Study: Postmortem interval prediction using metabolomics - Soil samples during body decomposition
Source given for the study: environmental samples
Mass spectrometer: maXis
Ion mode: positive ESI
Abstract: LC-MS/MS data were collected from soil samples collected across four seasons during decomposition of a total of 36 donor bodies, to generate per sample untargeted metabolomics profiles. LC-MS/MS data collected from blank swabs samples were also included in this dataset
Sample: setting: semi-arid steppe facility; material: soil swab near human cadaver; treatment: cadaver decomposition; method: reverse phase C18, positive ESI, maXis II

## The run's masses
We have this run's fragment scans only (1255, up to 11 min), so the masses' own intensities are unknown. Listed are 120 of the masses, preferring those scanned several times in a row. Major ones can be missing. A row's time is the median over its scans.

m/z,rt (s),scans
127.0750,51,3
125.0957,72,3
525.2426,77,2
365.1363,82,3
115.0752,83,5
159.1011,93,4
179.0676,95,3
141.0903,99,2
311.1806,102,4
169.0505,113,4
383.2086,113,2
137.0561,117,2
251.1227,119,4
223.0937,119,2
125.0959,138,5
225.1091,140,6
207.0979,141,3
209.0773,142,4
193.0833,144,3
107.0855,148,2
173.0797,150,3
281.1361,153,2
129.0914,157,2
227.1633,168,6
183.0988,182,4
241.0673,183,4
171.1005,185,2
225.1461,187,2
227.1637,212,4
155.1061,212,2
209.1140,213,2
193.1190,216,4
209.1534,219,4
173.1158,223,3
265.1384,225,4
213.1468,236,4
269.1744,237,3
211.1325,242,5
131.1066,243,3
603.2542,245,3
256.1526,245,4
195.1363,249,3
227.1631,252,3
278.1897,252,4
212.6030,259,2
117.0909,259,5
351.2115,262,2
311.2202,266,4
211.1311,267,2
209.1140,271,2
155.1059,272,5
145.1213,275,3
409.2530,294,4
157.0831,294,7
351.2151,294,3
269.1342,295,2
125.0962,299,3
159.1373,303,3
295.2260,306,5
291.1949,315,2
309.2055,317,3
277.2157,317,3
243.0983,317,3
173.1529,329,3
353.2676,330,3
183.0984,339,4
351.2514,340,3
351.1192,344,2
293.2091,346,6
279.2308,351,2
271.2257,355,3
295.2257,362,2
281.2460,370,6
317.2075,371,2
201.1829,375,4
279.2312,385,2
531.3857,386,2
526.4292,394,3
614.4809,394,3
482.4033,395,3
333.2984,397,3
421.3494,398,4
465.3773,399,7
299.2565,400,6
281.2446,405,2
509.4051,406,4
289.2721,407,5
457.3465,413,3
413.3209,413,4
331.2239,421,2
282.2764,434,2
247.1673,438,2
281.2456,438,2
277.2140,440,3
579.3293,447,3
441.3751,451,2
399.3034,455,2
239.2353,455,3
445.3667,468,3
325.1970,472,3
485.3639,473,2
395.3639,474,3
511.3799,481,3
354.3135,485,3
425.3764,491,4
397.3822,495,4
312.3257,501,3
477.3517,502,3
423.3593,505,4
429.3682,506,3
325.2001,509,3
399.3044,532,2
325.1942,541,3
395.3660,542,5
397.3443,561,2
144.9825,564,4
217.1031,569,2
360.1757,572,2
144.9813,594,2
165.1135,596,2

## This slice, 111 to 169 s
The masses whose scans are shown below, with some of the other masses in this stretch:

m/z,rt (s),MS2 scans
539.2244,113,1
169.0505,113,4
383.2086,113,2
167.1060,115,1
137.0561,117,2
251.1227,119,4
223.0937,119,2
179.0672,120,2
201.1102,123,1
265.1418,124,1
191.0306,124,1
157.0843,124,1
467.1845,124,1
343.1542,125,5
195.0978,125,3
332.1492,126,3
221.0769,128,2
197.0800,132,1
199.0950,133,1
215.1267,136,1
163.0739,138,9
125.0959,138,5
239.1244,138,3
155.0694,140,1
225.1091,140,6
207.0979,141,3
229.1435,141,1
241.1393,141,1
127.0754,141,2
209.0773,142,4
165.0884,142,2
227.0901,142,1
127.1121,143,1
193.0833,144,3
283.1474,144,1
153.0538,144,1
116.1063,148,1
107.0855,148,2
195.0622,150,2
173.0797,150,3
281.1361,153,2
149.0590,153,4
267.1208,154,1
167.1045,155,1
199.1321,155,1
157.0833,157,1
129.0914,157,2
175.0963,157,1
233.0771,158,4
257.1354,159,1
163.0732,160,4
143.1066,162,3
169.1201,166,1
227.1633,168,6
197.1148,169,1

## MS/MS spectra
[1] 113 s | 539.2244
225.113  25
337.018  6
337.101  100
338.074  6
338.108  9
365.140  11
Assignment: Best ion formula, uncertain: C28H36NaO9+.
Peak formulas, by exact mass:
  225.113 C12H17O4+
  337.101 C18H18NaO5+
  365.140 C22H21O5+

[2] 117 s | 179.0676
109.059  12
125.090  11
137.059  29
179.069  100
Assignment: C8H12NaO3+; most likely C8H12O3 as [M+Na]+. No structure assigned. Another ion of the same compound would help confirm this.
Peak formulas, by exact mass:
  137.059 C8H9O2+
  179.069 C8H12NaO3+ precursor

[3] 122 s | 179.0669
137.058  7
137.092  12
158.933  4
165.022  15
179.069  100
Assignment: Ion formula C8H12NaO3+; adduct and structure open. Another ion of the same compound would help confirm this.

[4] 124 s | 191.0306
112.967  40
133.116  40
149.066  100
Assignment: Best ion formula, uncertain: C8H8NaO4+. Another ion of the same compound would help confirm this.

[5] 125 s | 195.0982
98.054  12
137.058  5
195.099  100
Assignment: Best ion formula, uncertain: C9H16NaO3+. Another ion of the same compound would help confirm this.

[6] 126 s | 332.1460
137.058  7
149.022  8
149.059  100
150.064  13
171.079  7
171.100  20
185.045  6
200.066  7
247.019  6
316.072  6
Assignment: Ion formula C18H22NO5+; adduct and structure open. A better scan would help confirm this.
Peak formulas, by exact mass:
  149.022 C8H5O3+ (loss of C10H17NO2)
  149.059 C9H9O2+ (loss of C9H13NO3)
  171.079 C12H11O+ (loss of C6H11NO4)
  171.100 C9H15O3+ (loss of C9H7NO2)
  185.045 C8H9O5+ (loss of C10H13N)

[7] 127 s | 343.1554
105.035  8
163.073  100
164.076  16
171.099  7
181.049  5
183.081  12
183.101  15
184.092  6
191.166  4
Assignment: Likely Di(propylene glycol) dibenzoate, CC(COCC(C)OC(=O)c1ccccc1)OC(=O)c1ccccc1 (C20H22O5, [M+H]+).
Peak formulas, by exact mass:
  105.035 C7H5O+ benzoyl
  163.073 C10H11O2+ (loss of C10H12O3)
  181.049 C9H9O4+ (loss of C11H14O)
  183.081 C13H11O+ (loss of C7H12O4)
  183.101 C10H15O3+ (loss of C10H8O2)
Chance of each structure for C20H22O5 [M+H]+:
  Di(propylene glycol) dibenzoate, CC(COCC(C)OC(=O)c1ccccc1)OC(=O)c1ccccc1, p=0.83
  not listed, p=0.17

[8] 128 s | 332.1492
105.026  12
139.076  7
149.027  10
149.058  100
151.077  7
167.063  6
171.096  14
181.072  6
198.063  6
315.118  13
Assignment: Best ion formula, uncertain: C18H22NO5+.
Peak formulas, by exact mass:
  139.076 C8H11O2+ (loss of C10H11NO3)
  149.058 C9H9O2+ (loss of C9H13NO3)
  151.077 C9H11O2+ (loss of C9H11NO3)

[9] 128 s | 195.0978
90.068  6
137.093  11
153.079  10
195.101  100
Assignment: Best ion formula, uncertain: C9H16NaO3+. Another ion of the same compound would help confirm this.
Peak formulas, by exact mass:
  137.093 C7H14NaO+ (loss of C2H2O2)
  195.101 C9H16NaO3+ precursor

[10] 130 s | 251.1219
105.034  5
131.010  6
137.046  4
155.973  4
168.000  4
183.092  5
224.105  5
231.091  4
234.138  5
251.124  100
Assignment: Best ion formula, uncertain: C12H20NaO4+. Another ion of the same compound would help confirm this.

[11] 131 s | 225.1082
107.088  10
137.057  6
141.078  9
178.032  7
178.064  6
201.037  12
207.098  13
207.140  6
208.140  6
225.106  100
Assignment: Precursor loses H2O to 207.098.

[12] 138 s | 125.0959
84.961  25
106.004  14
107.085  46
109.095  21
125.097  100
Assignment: C8H13O+; most likely C8H12O as [M+H]+. No structure assigned.

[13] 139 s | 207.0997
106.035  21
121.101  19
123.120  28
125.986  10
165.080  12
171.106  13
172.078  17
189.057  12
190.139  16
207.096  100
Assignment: Precursor loses C3H2O3 to 121.101.

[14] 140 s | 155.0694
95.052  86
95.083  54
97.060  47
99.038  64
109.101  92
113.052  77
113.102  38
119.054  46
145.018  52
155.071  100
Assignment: Best ion formula, uncertain: C8H11O3+. Possibly formed in the source. Much of the strong signal is not assigned to this ion.

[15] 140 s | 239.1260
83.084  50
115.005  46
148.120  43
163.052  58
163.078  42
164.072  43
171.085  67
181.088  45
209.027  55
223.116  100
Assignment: By mass alone: 83.084 C6H11+.

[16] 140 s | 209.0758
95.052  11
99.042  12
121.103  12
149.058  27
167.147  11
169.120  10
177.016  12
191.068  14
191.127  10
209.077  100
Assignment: Best ion formula, uncertain: C9H14NaO4+. Another ion of the same compound would help confirm this.

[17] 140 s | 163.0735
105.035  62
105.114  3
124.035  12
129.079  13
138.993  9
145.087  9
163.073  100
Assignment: Ion formula C10H11O2+; adduct and structure open. A better scan would help confirm this.

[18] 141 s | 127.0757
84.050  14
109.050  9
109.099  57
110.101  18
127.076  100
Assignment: Ion formula C7H11O2+; adduct and structure open. A better scan would help confirm this.

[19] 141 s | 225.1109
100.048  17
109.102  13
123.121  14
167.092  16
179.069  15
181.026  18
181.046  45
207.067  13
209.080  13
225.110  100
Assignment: Best ion formula, uncertain: C12H17O4+. Another ion of the same compound would help confirm this.

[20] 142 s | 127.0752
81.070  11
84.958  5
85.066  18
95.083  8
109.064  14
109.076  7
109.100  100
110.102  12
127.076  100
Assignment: Precursor loses H2O to 109.064, CH2O2 to 81.070.

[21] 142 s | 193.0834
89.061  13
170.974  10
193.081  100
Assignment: Best ion formula, uncertain: C9H14NaO3+. Another ion of the same compound would help confirm this.
Peak formulas, by exact mass:
  89.061 C4H9O2+ (loss of C5H5NaO)
  193.081 C9H14NaO3+ precursor

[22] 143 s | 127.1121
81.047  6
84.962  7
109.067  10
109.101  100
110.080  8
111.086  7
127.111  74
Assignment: Precursor loses H2O to 109.101. Ranked ion formulas (unconfirmed): C8H15O+ 0.85. Top candidate: [M+H]+ of C8H14O.

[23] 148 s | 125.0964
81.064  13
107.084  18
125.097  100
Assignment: Ion formula C8H13O+; adduct and structure open. A better scan would help confirm this.
Peak formulas, by exact mass:
  107.084 C8H11+ (loss of H2O)
  125.097 C8H13O+ precursor
Chance of each structure for C8H12O [M+H]+:
  2,6-Octadienal, CC=CCCC=CC=O, p=0.11
  6-methylhepta-2,5-dienal, CC(C)=CCC=CC=O, p=0.06
  1-Acetyl-1-cyclohexene, CC(=O)C1=CCCCC1, p=0.04
  cyclooct-2-en-1-one, O=C1C=CCCCCC1, p=0.03
  not listed, p=0.76

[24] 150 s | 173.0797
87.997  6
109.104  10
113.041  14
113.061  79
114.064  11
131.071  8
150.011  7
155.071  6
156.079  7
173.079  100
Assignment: C8H13O4+; most likely C8H12O4 as [M+H]+. No structure assigned. A better scan would help confirm this.
Peak formulas, by exact mass:
  113.061 C6H9O2+ (loss of C2H4O2)
  131.071 C6H11O3+ (loss of C2H2O)
  155.071 C8H11O3+ (loss of H2O)
  173.079 C8H13O4+ precursor
Chance of each structure for C8H12O4 [M+H]+:
  [(3S,4S,5R)-4,5-dimethyl-2-oxooxolan-3-yl] acetate, CC(=O)OC1C(=O)OC(C)C1C, p=0.07
  (3,4-dimethyl-2-oxooxolan-3-yl) acetate, CC(=O)OC1(C)C(=O)OCC1C, p=0.04
  (6-methyl-2-oxooxan-3-yl) acetate, CC(=O)OC1CCC(C)OC1=O, p=0.03
  not listed, p=0.86

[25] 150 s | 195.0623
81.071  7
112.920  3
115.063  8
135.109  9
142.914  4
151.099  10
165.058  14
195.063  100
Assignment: Appears at about the same time as scan 24, and together they fit one molecule, C8H12O4, as [M+H]+ there and [M+Na]+ here. So this ion is probably C8H12NaO4+.

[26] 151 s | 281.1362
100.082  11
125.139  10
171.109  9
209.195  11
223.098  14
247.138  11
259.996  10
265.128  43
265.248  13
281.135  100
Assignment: No confident match or formula.

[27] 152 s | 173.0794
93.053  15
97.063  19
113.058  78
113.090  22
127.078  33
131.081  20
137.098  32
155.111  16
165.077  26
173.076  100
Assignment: Precursor loses C2H4O2 to 113.058. By mass alone: 93.053 C3H9O3+.

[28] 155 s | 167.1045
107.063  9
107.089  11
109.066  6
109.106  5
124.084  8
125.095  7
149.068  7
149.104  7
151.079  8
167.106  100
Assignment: Best ion formula, uncertain: C10H15O2+. A better scan would help confirm this.

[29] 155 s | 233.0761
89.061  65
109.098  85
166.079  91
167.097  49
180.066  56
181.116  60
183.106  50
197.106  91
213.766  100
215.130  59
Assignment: Best ion formula, uncertain: C11H14NaO4+. Another ion of the same compound would help confirm this.

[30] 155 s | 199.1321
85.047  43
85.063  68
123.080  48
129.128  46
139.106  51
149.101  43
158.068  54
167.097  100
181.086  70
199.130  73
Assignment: Best ion formula, uncertain: C11H19O3+. The call may need more than this one scan. Much of the strong signal is not assigned to this ion.

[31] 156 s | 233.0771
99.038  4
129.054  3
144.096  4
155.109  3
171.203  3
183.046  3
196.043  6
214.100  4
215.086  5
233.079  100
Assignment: Best ion formula, uncertain: C11H14NaO4+. Another ion of the same compound would help confirm this.

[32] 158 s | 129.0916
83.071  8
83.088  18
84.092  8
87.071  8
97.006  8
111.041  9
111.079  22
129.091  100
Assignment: Best ion formula, uncertain: C7H13O2+. A better scan would help confirm this.

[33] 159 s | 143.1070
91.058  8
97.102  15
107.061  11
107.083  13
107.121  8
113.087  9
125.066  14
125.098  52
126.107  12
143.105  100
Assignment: C8H15O2+; most likely C8H14O2 as [M+H]+. No structure assigned.

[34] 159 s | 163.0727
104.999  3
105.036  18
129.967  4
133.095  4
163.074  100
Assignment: Best ion formula, uncertain: C10H11O2+. A better scan would help confirm this.

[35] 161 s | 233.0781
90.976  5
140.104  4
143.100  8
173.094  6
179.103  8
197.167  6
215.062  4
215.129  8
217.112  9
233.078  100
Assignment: Best ion formula, uncertain: C11H14NaO4+. Another ion of the same compound would help confirm this.

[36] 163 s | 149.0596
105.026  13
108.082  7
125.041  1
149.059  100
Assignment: Best ion formula, uncertain: C9H9O2+. Possibly formed in the source.

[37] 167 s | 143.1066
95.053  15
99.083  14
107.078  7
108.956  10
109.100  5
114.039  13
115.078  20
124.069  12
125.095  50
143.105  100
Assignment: C8H15O2+; most likely C8H14O2 as [M+H]+. No structure assigned.

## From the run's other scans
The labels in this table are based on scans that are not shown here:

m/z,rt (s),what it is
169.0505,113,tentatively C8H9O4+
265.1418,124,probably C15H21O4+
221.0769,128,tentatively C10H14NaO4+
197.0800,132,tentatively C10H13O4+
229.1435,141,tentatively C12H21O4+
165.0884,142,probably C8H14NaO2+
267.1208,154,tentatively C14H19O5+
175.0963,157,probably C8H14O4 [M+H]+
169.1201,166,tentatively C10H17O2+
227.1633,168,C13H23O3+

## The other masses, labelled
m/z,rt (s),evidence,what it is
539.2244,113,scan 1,tentatively C28H36NaO9+
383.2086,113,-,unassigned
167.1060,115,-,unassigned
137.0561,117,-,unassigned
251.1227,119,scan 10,tentatively C12H20NaO4+
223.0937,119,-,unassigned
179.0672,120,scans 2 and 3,probably C8H12O3 [M+Na]+
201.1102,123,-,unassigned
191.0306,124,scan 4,tentatively C8H8NaO4+
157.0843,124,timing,probably [M+H]+ of the molecule that gives 179.0672 (C8H12O3)
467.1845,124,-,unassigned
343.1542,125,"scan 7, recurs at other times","likely Di(propylene glycol) dibenzoate, C20H22O5 [M+H]+, usually a lab contaminant (perhaps background, or a peak's tail)"
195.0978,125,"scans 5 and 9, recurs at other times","tentatively C9H16NaO3+ (perhaps background, or a peak's tail)"
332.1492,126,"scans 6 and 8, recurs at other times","probably C18H22NO5+ (perhaps background, or a peak's tail)"
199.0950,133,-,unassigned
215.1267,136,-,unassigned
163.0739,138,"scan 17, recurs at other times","probably C10H11O2+ (perhaps background, or a peak's tail)"
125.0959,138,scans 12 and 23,probably C8H12O [M+H]+
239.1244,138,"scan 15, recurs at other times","unassigned (perhaps background, or a peak's tail)"
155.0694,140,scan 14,tentatively C8H11O3+ (the spectrum may be mixed)
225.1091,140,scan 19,tentatively C12H17O4+
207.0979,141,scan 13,unassigned
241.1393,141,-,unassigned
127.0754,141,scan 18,probably C7H11O2+
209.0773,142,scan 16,tentatively C9H14NaO4+
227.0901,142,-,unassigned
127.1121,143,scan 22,unassigned
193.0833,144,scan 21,tentatively C9H14NaO3+
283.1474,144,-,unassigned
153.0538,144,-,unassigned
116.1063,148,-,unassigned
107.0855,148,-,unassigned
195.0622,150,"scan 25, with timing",probably [M+Na]+ of the molecule that gives 173.0797 (C8H12O4)
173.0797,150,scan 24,probably C8H12O4 [M+H]+
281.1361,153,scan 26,unassigned
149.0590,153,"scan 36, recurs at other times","tentatively C9H9O2+ (perhaps background, or a peak's tail)"
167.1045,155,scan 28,tentatively C10H15O2+
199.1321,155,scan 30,tentatively C11H19O3+ (the spectrum may be mixed)
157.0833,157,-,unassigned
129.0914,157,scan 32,tentatively C7H13O2+
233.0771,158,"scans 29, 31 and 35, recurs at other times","tentatively C11H14NaO4+ (perhaps background, or a peak's tail)"
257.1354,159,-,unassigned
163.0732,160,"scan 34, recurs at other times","tentatively C10H11O2+ (perhaps background, or a peak's tail)"
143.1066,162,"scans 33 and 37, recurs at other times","probably C8H14O2 [M+H]+ (perhaps background, or a peak's tail)"
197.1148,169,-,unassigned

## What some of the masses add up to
- At 120 s, 2 masses probably come from one molecule, C8H12O3: 179.0672 [M+Na]+ and 157.0843 [M+H]+.
- At 150 s, 2 masses probably come from one molecule, C8H12O4: 173.0797 [M+H]+ and 195.0622 [M+Na]+.